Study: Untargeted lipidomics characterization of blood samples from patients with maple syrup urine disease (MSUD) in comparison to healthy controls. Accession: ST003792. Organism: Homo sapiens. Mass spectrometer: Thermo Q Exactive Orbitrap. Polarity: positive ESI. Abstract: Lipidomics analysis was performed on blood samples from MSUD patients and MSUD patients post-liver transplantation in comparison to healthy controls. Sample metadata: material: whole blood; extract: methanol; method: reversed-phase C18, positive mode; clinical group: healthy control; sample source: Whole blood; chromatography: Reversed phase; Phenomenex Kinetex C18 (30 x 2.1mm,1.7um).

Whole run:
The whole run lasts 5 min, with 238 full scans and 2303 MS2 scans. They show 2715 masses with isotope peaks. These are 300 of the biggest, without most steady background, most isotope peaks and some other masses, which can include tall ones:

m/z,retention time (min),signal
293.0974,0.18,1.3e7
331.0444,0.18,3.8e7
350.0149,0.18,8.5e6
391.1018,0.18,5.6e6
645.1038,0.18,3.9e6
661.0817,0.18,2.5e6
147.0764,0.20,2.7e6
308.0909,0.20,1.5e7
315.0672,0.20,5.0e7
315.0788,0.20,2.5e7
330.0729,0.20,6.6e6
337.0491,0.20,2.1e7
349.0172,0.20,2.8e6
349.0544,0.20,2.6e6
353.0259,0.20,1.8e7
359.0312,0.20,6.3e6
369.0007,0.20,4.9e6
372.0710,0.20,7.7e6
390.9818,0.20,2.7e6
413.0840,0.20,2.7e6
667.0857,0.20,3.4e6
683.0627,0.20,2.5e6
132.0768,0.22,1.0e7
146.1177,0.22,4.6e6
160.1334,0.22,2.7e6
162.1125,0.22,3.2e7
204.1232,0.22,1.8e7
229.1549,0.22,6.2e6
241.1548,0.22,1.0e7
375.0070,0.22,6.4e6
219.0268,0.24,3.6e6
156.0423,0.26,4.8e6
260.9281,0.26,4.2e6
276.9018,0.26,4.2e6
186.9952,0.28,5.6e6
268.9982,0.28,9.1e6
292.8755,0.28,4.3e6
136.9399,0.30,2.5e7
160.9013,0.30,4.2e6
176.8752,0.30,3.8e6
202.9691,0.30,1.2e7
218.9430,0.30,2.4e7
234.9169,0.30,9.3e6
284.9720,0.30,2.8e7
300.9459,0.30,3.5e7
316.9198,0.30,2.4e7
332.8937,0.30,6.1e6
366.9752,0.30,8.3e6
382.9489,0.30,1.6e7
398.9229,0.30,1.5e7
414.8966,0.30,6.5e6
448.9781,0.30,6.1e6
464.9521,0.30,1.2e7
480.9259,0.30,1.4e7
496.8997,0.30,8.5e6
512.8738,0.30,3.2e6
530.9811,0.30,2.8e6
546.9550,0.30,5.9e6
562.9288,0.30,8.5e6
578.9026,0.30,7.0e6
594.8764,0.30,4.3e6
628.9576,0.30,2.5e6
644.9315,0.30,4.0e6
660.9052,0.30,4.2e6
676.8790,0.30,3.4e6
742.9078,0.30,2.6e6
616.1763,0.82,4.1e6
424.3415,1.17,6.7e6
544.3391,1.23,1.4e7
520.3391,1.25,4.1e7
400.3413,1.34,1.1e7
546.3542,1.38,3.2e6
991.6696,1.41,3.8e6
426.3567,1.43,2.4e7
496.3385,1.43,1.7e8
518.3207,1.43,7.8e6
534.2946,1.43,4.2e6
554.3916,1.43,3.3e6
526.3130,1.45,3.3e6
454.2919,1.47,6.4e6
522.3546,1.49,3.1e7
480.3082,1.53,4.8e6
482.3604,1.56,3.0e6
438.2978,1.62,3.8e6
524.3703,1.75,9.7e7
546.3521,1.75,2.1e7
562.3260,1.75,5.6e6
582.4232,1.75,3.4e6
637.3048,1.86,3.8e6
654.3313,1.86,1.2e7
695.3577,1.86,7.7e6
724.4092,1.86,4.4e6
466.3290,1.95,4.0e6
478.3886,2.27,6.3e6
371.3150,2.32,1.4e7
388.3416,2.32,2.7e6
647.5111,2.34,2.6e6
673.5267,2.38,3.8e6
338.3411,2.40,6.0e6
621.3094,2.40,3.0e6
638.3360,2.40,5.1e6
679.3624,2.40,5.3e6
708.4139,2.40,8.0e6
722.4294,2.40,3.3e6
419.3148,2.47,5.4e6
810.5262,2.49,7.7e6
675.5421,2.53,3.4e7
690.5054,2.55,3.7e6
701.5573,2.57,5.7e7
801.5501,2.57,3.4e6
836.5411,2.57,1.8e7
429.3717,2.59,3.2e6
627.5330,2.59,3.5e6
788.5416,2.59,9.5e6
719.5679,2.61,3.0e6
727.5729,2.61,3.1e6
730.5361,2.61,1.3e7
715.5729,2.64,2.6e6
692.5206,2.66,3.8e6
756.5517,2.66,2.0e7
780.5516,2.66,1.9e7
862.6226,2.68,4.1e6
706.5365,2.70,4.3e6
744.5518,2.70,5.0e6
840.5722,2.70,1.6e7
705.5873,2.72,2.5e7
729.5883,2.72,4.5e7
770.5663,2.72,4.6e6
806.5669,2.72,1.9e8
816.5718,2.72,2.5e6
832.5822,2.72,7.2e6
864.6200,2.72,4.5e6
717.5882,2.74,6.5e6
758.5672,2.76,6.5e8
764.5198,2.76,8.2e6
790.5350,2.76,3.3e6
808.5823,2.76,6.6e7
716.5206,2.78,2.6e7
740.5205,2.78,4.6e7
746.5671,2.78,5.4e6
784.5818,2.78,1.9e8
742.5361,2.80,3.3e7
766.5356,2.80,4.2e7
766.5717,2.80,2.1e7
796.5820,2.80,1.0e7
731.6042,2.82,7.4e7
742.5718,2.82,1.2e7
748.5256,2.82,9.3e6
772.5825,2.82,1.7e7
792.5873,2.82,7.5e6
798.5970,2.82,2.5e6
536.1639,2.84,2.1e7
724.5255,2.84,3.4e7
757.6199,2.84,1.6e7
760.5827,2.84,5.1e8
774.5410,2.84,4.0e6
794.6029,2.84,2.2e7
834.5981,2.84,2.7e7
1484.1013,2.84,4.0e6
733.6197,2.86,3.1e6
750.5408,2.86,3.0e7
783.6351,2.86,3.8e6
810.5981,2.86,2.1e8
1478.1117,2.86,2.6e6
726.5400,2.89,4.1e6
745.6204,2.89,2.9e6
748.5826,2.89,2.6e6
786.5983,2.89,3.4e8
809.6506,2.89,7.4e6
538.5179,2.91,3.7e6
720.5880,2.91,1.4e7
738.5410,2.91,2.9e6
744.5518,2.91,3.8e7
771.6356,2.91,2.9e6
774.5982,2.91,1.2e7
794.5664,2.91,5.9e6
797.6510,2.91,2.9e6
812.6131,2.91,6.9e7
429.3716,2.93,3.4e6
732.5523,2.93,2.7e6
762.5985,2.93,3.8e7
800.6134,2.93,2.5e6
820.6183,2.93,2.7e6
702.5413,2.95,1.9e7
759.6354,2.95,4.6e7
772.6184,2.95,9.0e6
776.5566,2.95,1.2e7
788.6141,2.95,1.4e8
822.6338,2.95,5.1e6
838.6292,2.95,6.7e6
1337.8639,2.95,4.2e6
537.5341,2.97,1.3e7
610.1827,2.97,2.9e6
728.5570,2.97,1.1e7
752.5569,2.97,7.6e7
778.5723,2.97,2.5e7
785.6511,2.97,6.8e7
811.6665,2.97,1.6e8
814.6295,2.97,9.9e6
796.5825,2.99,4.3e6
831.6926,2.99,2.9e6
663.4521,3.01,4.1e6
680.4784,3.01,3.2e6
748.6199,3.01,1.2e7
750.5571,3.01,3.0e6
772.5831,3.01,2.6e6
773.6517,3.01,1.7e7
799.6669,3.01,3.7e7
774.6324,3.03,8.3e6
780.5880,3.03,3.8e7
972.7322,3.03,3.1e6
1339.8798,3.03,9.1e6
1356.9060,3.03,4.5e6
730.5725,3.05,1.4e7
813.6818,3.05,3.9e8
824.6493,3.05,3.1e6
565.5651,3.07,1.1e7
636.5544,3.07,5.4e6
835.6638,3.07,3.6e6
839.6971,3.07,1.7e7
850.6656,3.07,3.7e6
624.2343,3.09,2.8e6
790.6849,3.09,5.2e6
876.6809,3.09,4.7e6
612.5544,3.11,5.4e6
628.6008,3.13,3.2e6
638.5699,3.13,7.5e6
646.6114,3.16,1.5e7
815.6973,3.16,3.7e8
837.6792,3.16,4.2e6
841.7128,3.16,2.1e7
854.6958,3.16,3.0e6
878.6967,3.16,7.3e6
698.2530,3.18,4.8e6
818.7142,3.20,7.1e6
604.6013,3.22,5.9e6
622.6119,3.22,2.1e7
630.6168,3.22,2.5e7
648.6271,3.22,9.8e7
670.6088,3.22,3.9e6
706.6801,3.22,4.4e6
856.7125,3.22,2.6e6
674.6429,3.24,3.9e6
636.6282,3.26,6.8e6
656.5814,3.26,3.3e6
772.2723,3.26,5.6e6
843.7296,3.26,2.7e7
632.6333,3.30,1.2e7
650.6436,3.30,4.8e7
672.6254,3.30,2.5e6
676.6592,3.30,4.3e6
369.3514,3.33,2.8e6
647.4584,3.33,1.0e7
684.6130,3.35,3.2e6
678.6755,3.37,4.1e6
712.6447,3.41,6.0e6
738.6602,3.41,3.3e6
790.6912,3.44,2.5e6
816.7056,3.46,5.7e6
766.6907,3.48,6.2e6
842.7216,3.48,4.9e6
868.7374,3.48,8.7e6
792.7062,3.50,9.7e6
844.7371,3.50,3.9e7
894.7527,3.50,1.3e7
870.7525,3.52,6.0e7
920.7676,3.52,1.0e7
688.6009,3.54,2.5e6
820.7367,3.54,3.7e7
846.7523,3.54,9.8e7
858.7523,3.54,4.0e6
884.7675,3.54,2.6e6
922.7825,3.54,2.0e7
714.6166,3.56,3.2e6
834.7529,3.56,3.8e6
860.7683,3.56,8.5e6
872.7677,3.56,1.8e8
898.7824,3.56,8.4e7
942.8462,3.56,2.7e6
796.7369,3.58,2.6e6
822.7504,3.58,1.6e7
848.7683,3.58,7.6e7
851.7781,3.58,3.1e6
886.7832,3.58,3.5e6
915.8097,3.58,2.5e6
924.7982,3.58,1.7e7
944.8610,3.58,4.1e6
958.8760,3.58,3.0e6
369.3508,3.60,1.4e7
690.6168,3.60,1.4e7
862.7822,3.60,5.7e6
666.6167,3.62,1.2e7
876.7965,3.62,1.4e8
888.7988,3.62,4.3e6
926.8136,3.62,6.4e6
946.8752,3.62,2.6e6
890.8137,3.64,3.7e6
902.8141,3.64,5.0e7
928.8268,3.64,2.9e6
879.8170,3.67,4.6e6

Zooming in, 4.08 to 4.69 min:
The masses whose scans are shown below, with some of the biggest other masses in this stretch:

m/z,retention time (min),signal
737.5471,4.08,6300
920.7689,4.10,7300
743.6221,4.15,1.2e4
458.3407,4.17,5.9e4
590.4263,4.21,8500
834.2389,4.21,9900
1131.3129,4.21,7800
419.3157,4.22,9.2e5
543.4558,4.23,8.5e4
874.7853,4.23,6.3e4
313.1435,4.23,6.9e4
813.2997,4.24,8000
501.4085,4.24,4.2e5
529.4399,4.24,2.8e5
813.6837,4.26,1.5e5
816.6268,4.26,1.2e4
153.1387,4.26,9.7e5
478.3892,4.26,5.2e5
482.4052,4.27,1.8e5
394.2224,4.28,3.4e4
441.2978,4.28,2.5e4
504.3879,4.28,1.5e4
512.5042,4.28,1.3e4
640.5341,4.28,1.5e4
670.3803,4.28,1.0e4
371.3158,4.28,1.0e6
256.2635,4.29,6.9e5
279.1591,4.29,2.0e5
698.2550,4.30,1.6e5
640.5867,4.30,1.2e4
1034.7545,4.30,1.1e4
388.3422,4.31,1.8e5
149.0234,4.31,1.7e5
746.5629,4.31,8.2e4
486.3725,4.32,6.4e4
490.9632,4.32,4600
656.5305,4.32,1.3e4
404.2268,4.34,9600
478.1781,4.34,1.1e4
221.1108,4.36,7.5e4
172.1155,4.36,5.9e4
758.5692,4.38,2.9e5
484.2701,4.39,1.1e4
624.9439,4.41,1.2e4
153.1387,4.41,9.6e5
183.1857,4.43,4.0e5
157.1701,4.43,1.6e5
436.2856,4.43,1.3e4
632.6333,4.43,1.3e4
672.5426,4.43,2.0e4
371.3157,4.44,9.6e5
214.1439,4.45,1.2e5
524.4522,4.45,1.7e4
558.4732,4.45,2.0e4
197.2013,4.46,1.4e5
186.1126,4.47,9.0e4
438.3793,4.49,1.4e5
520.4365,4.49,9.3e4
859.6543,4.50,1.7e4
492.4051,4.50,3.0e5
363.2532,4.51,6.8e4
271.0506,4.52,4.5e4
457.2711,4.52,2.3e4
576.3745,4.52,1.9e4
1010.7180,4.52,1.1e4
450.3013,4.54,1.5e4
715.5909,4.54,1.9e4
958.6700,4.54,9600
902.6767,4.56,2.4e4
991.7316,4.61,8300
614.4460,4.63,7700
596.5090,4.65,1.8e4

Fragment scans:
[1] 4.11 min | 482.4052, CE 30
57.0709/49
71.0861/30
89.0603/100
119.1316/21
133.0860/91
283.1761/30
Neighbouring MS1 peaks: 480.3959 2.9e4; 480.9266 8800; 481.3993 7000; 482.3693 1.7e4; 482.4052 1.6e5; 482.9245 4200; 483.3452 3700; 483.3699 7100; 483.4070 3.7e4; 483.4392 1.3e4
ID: C25H56NO7+; most likely C25H52O7 as [M+NH4]+. No structure assigned. Likely class: Organooxygen compounds.

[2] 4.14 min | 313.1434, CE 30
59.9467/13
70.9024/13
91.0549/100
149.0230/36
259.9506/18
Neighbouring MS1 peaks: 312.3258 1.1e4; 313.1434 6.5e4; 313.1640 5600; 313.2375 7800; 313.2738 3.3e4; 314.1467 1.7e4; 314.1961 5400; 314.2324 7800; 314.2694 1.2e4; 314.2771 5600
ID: [M+H]+ of C19H20O4: Benzyl butyl phthalate, CCCCOC(=O)c1ccccc1C(=O)OCc1ccccc1, or an isomer much like it. Likely class: Benzene and substituted derivatives.

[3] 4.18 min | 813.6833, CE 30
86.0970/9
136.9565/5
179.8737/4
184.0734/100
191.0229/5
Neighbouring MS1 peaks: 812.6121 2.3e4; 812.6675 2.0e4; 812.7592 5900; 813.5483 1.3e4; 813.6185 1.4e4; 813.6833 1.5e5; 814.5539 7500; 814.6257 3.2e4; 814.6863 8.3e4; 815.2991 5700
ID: Level 3: SM 42:2;O2 | C47H93N2O6P | [M+H]+. Only the total of carbons and double bonds is known.

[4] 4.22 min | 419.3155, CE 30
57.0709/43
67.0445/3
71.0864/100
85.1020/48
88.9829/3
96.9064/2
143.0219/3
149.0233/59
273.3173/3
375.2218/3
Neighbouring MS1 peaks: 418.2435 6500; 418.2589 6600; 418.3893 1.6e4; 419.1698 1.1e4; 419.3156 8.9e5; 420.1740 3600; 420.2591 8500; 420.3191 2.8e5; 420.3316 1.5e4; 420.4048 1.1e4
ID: Formula candidates: C26H43O4+, score 0.86. Top candidate: [M+H]+ of C26H42O4.

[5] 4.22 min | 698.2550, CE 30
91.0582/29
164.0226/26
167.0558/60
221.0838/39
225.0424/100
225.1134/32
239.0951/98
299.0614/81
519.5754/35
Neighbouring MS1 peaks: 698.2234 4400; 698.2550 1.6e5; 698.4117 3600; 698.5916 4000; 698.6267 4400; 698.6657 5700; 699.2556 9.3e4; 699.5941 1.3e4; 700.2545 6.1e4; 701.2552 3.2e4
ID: Reads as siloxane background ion.

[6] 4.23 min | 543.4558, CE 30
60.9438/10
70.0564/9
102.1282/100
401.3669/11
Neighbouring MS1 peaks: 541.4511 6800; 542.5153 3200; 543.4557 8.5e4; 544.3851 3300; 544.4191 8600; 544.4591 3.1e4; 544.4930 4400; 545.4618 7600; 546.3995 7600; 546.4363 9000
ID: The ion is C27H63N2O8+. Another ion of the same compound would help confirm this.

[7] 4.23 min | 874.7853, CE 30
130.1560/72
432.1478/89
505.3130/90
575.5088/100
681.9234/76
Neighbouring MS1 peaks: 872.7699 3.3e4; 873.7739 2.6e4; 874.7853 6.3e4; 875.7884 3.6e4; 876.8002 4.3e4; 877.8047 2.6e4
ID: Tentative composition C55H104NO6+.

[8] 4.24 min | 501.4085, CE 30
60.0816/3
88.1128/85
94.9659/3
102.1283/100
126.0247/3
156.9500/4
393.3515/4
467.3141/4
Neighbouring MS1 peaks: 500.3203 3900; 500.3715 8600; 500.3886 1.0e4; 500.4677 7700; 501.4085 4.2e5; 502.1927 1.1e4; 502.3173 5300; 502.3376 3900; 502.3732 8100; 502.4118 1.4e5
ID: Formula candidates: C28H57N2O3S+, score 0.09.

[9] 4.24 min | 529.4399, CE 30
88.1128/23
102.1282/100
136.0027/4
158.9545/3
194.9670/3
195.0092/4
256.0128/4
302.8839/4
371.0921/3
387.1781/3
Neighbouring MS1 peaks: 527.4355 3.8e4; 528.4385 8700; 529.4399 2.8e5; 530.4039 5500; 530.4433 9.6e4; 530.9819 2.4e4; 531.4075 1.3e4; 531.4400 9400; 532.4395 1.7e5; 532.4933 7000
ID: Unknown.

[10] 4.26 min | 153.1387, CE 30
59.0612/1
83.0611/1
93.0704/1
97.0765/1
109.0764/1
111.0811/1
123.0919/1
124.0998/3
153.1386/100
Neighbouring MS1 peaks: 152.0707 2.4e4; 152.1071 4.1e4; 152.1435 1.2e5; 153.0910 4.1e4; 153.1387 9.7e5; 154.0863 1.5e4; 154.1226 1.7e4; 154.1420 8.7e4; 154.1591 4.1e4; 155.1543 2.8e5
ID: The ion is C9H17N2+.

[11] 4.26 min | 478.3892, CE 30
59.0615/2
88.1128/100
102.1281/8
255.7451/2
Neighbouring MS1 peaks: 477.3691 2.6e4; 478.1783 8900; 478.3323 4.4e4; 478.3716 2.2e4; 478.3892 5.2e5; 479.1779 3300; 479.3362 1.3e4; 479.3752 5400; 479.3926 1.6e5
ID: The ion is C29H52NO4+.

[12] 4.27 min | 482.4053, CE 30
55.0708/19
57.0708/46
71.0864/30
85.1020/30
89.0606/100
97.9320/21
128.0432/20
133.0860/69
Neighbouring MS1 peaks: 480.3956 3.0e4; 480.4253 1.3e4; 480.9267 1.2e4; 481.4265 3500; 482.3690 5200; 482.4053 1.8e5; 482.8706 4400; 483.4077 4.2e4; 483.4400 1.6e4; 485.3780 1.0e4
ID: C25H56NO7+; most likely C25H52O7 as [M+NH4]+. No structure assigned. Likely class: Organooxygen compounds.

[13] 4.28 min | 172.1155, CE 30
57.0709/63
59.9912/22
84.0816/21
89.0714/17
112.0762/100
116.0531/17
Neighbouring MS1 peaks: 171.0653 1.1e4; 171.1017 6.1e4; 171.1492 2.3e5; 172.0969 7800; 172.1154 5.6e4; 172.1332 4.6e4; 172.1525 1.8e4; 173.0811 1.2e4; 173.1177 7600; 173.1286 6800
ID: Tentative composition C9H18NS+. This spectrum alone may not be enough to confirm it. The spectrum may be mixed.

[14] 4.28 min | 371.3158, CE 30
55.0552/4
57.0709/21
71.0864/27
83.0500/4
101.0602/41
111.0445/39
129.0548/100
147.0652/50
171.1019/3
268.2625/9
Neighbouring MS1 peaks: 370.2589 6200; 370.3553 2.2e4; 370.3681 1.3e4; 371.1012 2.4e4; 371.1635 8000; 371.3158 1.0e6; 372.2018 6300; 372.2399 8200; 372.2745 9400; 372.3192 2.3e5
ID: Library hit: Di(2-ethylhexyl) adipate; C22H42O4; [M+H]+; CCCCC(CC)COC(=O)CCCCC(=O)OCC(CC)CCCC. (Fatty Acyls)

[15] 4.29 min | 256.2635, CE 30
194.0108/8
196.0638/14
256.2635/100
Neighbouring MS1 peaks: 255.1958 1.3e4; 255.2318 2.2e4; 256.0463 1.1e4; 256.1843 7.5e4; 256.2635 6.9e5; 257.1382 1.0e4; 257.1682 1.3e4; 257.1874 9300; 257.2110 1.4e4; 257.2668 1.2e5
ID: The ion is C16H34NO+. A better scan would help confirm this.

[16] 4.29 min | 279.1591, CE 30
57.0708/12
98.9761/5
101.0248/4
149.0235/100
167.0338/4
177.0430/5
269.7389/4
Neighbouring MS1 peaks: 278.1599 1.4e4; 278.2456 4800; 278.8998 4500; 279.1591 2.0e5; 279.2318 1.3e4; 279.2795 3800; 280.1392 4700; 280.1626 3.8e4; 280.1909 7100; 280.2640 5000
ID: C16H23O4+; most likely C16H22O4 as [M+H]+. No structure assigned. Likely class: Benzene and substituted derivatives.

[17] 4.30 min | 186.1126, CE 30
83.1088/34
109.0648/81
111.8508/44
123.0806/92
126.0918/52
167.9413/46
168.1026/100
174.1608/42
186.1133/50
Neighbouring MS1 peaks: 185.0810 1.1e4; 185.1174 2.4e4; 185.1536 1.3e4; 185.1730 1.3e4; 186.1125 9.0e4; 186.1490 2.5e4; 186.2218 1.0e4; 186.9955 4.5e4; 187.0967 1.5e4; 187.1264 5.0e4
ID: The ion is C9H16NO3+.

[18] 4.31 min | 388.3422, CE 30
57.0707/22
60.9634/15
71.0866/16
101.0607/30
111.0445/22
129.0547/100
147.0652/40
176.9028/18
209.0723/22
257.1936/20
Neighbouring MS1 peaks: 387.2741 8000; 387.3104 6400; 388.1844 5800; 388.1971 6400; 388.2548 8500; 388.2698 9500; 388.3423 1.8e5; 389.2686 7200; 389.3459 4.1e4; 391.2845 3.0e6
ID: Likely Di(2-ethylhexyl) adipate, CCCCC(CC)COC(=O)CCCCC(=O)OCC(CC)CCCC (C22H42O4, [M+NH4]+). Likely class: Fatty Acyls.
Possible structures for C22H42O4 [M+NH4]+ (probability): Di(2-ethylhexyl) adipate, CCCCC(CC)COC(=O)CCCCC(=O)OCC(CC)CCCC 0.90; other 0.10

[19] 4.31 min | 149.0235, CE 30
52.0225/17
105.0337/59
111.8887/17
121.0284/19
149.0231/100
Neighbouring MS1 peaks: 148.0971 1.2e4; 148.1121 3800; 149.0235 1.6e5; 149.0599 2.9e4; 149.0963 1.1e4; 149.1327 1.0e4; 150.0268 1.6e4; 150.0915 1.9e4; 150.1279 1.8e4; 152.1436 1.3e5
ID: Tentative composition C8H5O3+. Possibly formed in the source.

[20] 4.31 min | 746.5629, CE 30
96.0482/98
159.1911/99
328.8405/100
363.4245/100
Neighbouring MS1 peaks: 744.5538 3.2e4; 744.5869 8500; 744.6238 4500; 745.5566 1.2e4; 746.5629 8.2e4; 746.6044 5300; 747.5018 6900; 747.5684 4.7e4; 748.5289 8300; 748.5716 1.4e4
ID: Tentative composition C37H80NO13+. A better scan would help confirm this. Much of the strong signal is not assigned to this ion.

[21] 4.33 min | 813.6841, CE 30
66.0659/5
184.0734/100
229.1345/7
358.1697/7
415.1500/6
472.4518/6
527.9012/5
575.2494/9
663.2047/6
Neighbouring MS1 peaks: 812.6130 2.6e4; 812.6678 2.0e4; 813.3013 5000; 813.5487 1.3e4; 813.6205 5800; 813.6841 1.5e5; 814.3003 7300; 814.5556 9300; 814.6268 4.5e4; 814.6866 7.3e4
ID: Lipid: SM 42:2;O2 (C47H93N2O6P, [M+H]+).

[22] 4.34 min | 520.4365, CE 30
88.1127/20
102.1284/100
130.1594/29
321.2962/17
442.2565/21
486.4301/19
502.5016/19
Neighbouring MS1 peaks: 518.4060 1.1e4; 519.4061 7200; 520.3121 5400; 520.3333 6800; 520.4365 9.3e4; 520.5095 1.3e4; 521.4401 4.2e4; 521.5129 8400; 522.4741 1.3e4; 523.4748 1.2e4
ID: Formula candidates: C32H58NO4+, score 0.34.

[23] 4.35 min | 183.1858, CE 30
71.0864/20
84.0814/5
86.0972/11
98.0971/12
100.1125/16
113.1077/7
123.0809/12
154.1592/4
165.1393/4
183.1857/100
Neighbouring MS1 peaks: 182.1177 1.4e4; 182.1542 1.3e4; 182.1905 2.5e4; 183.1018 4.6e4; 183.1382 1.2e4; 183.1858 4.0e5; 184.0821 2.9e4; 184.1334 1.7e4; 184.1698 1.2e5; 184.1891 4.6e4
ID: The ion is C11H23N2+.
Possible structures for C11H22N2 [M+H]+ (probability): N,N'-dipentylmethanediimine, CCCCCN=C=NCCCCC 0.10; other 0.90

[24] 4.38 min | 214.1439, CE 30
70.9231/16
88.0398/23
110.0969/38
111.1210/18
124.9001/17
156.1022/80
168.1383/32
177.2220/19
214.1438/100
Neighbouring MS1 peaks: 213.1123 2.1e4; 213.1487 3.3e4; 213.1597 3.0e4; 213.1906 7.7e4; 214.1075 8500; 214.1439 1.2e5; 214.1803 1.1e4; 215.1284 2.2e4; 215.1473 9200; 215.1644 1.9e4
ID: C11H20NO3+; most likely C11H19NO3 as [M+H]+. No structure assigned. Likely class: Carboxylic acids and derivatives.
Possible structures for C11H19NO3 [M+H]+ (probability): CC(=O)CC(C)NC1(C(=O)O)CCCC1 (in silico) 0.20; other 0.80

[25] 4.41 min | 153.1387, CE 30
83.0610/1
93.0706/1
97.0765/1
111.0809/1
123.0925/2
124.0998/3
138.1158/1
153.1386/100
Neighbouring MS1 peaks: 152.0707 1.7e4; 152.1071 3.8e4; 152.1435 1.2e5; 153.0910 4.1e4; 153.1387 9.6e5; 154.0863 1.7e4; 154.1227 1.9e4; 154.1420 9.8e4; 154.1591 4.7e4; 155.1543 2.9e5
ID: The ion is C9H17N2+.

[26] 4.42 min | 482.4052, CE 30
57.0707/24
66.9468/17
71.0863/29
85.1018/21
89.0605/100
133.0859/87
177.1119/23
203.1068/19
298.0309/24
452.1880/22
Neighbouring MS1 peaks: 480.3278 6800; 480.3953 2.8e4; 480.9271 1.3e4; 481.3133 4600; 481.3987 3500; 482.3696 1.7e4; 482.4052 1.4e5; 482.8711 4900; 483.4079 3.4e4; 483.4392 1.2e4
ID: C25H56NO7+; most likely C25H52O7 as [M+NH4]+. No structure assigned. Likely class: Organooxygen compounds.

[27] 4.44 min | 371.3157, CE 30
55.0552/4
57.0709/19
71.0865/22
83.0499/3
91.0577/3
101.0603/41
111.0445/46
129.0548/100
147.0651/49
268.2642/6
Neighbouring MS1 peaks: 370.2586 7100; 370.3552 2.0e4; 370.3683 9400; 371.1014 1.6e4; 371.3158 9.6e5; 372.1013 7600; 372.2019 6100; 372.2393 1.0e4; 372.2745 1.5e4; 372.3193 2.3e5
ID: Putatively Di(2-ethylhexyl) adipate (C22H42O4, [M+H]+): CCCCC(CC)COC(=O)CCCCC(=O)OCC(CC)CCCC. Class: Lipids and lipid-like molecules > Fatty Acyls.

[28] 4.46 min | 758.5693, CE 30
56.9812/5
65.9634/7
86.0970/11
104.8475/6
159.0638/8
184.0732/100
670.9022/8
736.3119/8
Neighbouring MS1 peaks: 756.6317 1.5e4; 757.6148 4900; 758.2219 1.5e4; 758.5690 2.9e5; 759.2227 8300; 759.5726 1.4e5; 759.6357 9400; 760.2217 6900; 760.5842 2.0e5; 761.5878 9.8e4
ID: phosphatidylcholine; PC 34:2; C42H80NO8P; [M+H]+.

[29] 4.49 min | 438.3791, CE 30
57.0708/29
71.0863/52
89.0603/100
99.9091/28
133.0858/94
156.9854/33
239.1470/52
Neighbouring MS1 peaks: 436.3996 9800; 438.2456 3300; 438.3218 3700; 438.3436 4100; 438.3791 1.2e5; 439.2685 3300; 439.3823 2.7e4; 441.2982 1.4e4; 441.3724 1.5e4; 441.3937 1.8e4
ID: C23H52NO6+; most likely C23H48O6 as [M+NH4]+. No structure assigned. Likely class: Organooxygen compounds.

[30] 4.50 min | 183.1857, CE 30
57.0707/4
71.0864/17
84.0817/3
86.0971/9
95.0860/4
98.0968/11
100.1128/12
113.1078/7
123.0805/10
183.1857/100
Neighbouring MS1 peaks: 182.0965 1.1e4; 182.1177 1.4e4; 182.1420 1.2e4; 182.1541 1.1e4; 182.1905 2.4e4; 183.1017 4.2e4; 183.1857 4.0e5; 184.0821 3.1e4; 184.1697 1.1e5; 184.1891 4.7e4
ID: The ion is C11H23N2+.
Possible structures for C11H22N2 [M+H]+ (probability): N,N'-dipentylmethanediimine, CCCCCN=C=NCCCCC 0.10; other 0.90

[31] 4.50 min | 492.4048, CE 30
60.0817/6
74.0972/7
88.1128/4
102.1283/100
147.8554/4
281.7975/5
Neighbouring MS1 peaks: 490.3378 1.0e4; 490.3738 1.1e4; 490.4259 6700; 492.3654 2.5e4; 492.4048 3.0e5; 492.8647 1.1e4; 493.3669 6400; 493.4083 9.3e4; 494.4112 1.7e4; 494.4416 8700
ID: Tentative composition C30H54NO4+.

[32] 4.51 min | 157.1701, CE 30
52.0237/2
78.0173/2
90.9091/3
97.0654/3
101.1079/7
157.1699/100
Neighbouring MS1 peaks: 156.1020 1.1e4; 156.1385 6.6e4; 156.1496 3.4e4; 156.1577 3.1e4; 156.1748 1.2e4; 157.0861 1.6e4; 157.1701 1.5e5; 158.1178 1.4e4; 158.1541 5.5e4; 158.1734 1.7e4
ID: Tentative composition C9H21N2+. A better scan would help confirm this.

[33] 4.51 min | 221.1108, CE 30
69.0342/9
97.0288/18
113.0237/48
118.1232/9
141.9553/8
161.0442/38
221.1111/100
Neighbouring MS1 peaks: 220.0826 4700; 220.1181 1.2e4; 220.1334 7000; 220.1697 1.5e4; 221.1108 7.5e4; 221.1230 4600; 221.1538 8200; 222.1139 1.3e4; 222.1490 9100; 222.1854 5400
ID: No annotation.

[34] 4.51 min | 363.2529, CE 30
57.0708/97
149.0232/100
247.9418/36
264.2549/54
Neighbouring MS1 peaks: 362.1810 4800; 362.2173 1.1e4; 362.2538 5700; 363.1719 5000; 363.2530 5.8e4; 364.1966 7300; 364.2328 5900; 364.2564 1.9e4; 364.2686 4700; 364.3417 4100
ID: [M+H]+ of C22H34O4; a weak lead is Diheptyl phthalate, CCCCCCCOC(=O)c1ccccc1C(=O)OCCCCCCC or something close to it. Likely class: Benzene and substituted derivatives.

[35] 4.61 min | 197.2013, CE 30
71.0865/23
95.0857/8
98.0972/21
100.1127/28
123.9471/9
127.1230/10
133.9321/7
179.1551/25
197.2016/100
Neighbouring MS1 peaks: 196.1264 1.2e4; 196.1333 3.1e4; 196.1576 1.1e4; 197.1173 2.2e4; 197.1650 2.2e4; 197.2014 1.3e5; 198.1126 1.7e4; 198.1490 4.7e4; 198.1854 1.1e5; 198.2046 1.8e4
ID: Tentative composition C12H25N2+.

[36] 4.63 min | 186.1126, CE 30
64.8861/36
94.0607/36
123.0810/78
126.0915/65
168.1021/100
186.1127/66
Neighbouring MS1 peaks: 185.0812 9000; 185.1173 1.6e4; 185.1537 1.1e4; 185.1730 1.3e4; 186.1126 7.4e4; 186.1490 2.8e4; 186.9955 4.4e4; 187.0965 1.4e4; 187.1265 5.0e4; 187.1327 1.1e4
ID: The ion is C9H16NO3+.
Possible structures for C9H15NO3 [M+H]+ (probability): Ecgonine, CN1C2CCC1C(C(=O)O)C(O)C2 0.34; 2-(3-hydroxy-1-azabicyclo[3.2.1]octan-3-yl)acetic acid, O=C(O)CC1(O)CC2CCN(C2)C1 0.04; 2-[(1R,5S)-3-oxa-9-azabicyclo[3.3.1]nonan-7-yl]acetic acid, O=C(O)CC1CC2COCC(C1)N2 0.04; other 0.58

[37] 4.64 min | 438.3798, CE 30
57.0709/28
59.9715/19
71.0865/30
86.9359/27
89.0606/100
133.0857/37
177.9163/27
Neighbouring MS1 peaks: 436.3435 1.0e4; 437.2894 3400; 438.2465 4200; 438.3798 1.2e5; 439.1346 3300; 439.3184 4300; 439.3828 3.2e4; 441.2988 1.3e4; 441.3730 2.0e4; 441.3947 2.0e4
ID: C23H52NO6+; most likely C23H48O6 as [M+NH4]+. No structure assigned. Likely class: Organooxygen compounds.
Possible structures for C23H48O6 [M+NH4]+ (probability): 2-[2-[2-[2-(2-tridecoxyethoxy)ethoxy]ethoxy]ethoxy]ethanol, CCCCCCCCCCCCCOCCOCCOCCOCCOCCO 0.28; other 0.72

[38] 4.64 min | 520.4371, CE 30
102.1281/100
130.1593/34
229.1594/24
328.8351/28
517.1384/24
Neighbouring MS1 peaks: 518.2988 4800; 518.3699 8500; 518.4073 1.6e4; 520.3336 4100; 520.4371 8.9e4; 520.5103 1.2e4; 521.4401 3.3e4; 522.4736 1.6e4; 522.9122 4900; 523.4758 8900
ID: Formula candidates: C32H58NO4+, score 0.27.

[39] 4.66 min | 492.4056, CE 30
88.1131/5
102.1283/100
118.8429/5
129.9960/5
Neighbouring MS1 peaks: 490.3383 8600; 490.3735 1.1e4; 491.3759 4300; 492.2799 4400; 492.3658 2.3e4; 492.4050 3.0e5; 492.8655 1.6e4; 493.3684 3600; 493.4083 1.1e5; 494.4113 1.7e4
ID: Tentative composition C30H54NO4+. A better scan would help confirm this.

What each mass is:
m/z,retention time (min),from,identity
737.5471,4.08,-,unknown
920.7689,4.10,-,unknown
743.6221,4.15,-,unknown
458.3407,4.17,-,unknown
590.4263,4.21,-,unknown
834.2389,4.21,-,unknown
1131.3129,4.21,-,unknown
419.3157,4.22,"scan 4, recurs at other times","unknown (perhaps background, or a peak's tail)"
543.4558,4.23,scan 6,probably C27H63N2O8+
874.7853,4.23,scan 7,tentatively C55H104NO6+
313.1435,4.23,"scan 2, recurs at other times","Benzyl butyl phthalate or an isomer, C19H20O4 [M+H]+, usually a lab contaminant (perhaps background, or a peak's tail)"
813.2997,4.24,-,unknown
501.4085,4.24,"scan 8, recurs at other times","unknown (perhaps background, or a peak's tail)"
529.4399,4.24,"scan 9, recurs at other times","unknown (perhaps background, or a peak's tail)"
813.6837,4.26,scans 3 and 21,"SM 42:2;O2, C47H93N2O6P [M+H]+"
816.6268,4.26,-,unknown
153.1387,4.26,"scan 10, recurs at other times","C9H17N2+ (perhaps background, or a peak's tail)"
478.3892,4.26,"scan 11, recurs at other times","C29H52NO4+ (perhaps background, or a peak's tail)"
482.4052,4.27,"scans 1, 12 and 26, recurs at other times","probably C25H52O7 [M+NH4]+ (perhaps background, or a peak's tail)"
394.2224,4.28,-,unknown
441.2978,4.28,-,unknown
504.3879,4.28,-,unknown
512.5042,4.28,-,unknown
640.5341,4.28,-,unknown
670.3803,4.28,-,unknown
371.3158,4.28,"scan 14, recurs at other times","putatively Di(2-ethylhexyl) adipate, C22H42O4 [M+H]+, usually a lab contaminant (perhaps background, or a peak's tail)"
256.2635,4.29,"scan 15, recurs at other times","probably C16H34NO+ (perhaps background, or a peak's tail)"
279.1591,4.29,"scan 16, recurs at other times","probably C16H22O4 [M+H]+ (perhaps background, or a peak's tail)"
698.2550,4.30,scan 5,probably a siloxane background ion
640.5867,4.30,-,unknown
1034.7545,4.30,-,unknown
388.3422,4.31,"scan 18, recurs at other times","likely Di(2-ethylhexyl) adipate, C22H42O4 [M+NH4]+, usually a lab contaminant (perhaps background, or a peak's tail)"
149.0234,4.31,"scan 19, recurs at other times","tentatively C8H5O3+ (perhaps background, or a peak's tail)"
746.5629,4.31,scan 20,tentatively C37H80NO13+ (the spectrum may be mixed)
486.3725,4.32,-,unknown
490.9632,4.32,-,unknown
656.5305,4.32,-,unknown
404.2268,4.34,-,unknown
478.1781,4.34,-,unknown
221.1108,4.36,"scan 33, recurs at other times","unknown (perhaps background, or a peak's tail)"
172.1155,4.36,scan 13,tentatively C9H18NS+ (the spectrum may be mixed)
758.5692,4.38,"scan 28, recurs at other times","PC 34:2, C42H80NO8P [M+H]+ (perhaps background, or a peak's tail)"
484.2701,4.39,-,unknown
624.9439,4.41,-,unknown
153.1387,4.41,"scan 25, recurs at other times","C9H17N2+ (perhaps background, or a peak's tail)"
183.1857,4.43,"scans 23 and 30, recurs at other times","C11H23N2+ (perhaps background, or a peak's tail)"
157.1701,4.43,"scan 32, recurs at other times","tentatively C9H21N2+ (perhaps background, or a peak's tail)"
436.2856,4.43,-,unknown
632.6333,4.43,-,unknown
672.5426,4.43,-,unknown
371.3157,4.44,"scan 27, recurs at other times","putatively Di(2-ethylhexyl) adipate, C22H42O4 [M+H]+, usually a lab contaminant (perhaps background, or a peak's tail)"
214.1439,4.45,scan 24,probably C11H19NO3 [M+H]+
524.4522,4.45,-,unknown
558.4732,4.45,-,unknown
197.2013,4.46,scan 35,tentatively C12H25N2+
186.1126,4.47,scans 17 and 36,C9H16NO3+
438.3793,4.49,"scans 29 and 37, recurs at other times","probably C23H48O6 [M+NH4]+ (perhaps background, or a peak's tail)"
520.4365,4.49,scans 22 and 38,unknown
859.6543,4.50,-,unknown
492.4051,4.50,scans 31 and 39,tentatively C30H54NO4+
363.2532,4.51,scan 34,"tentatively Diheptyl phthalate or an isomer, C22H34O4 [M+H]+, usually a lab contaminant"
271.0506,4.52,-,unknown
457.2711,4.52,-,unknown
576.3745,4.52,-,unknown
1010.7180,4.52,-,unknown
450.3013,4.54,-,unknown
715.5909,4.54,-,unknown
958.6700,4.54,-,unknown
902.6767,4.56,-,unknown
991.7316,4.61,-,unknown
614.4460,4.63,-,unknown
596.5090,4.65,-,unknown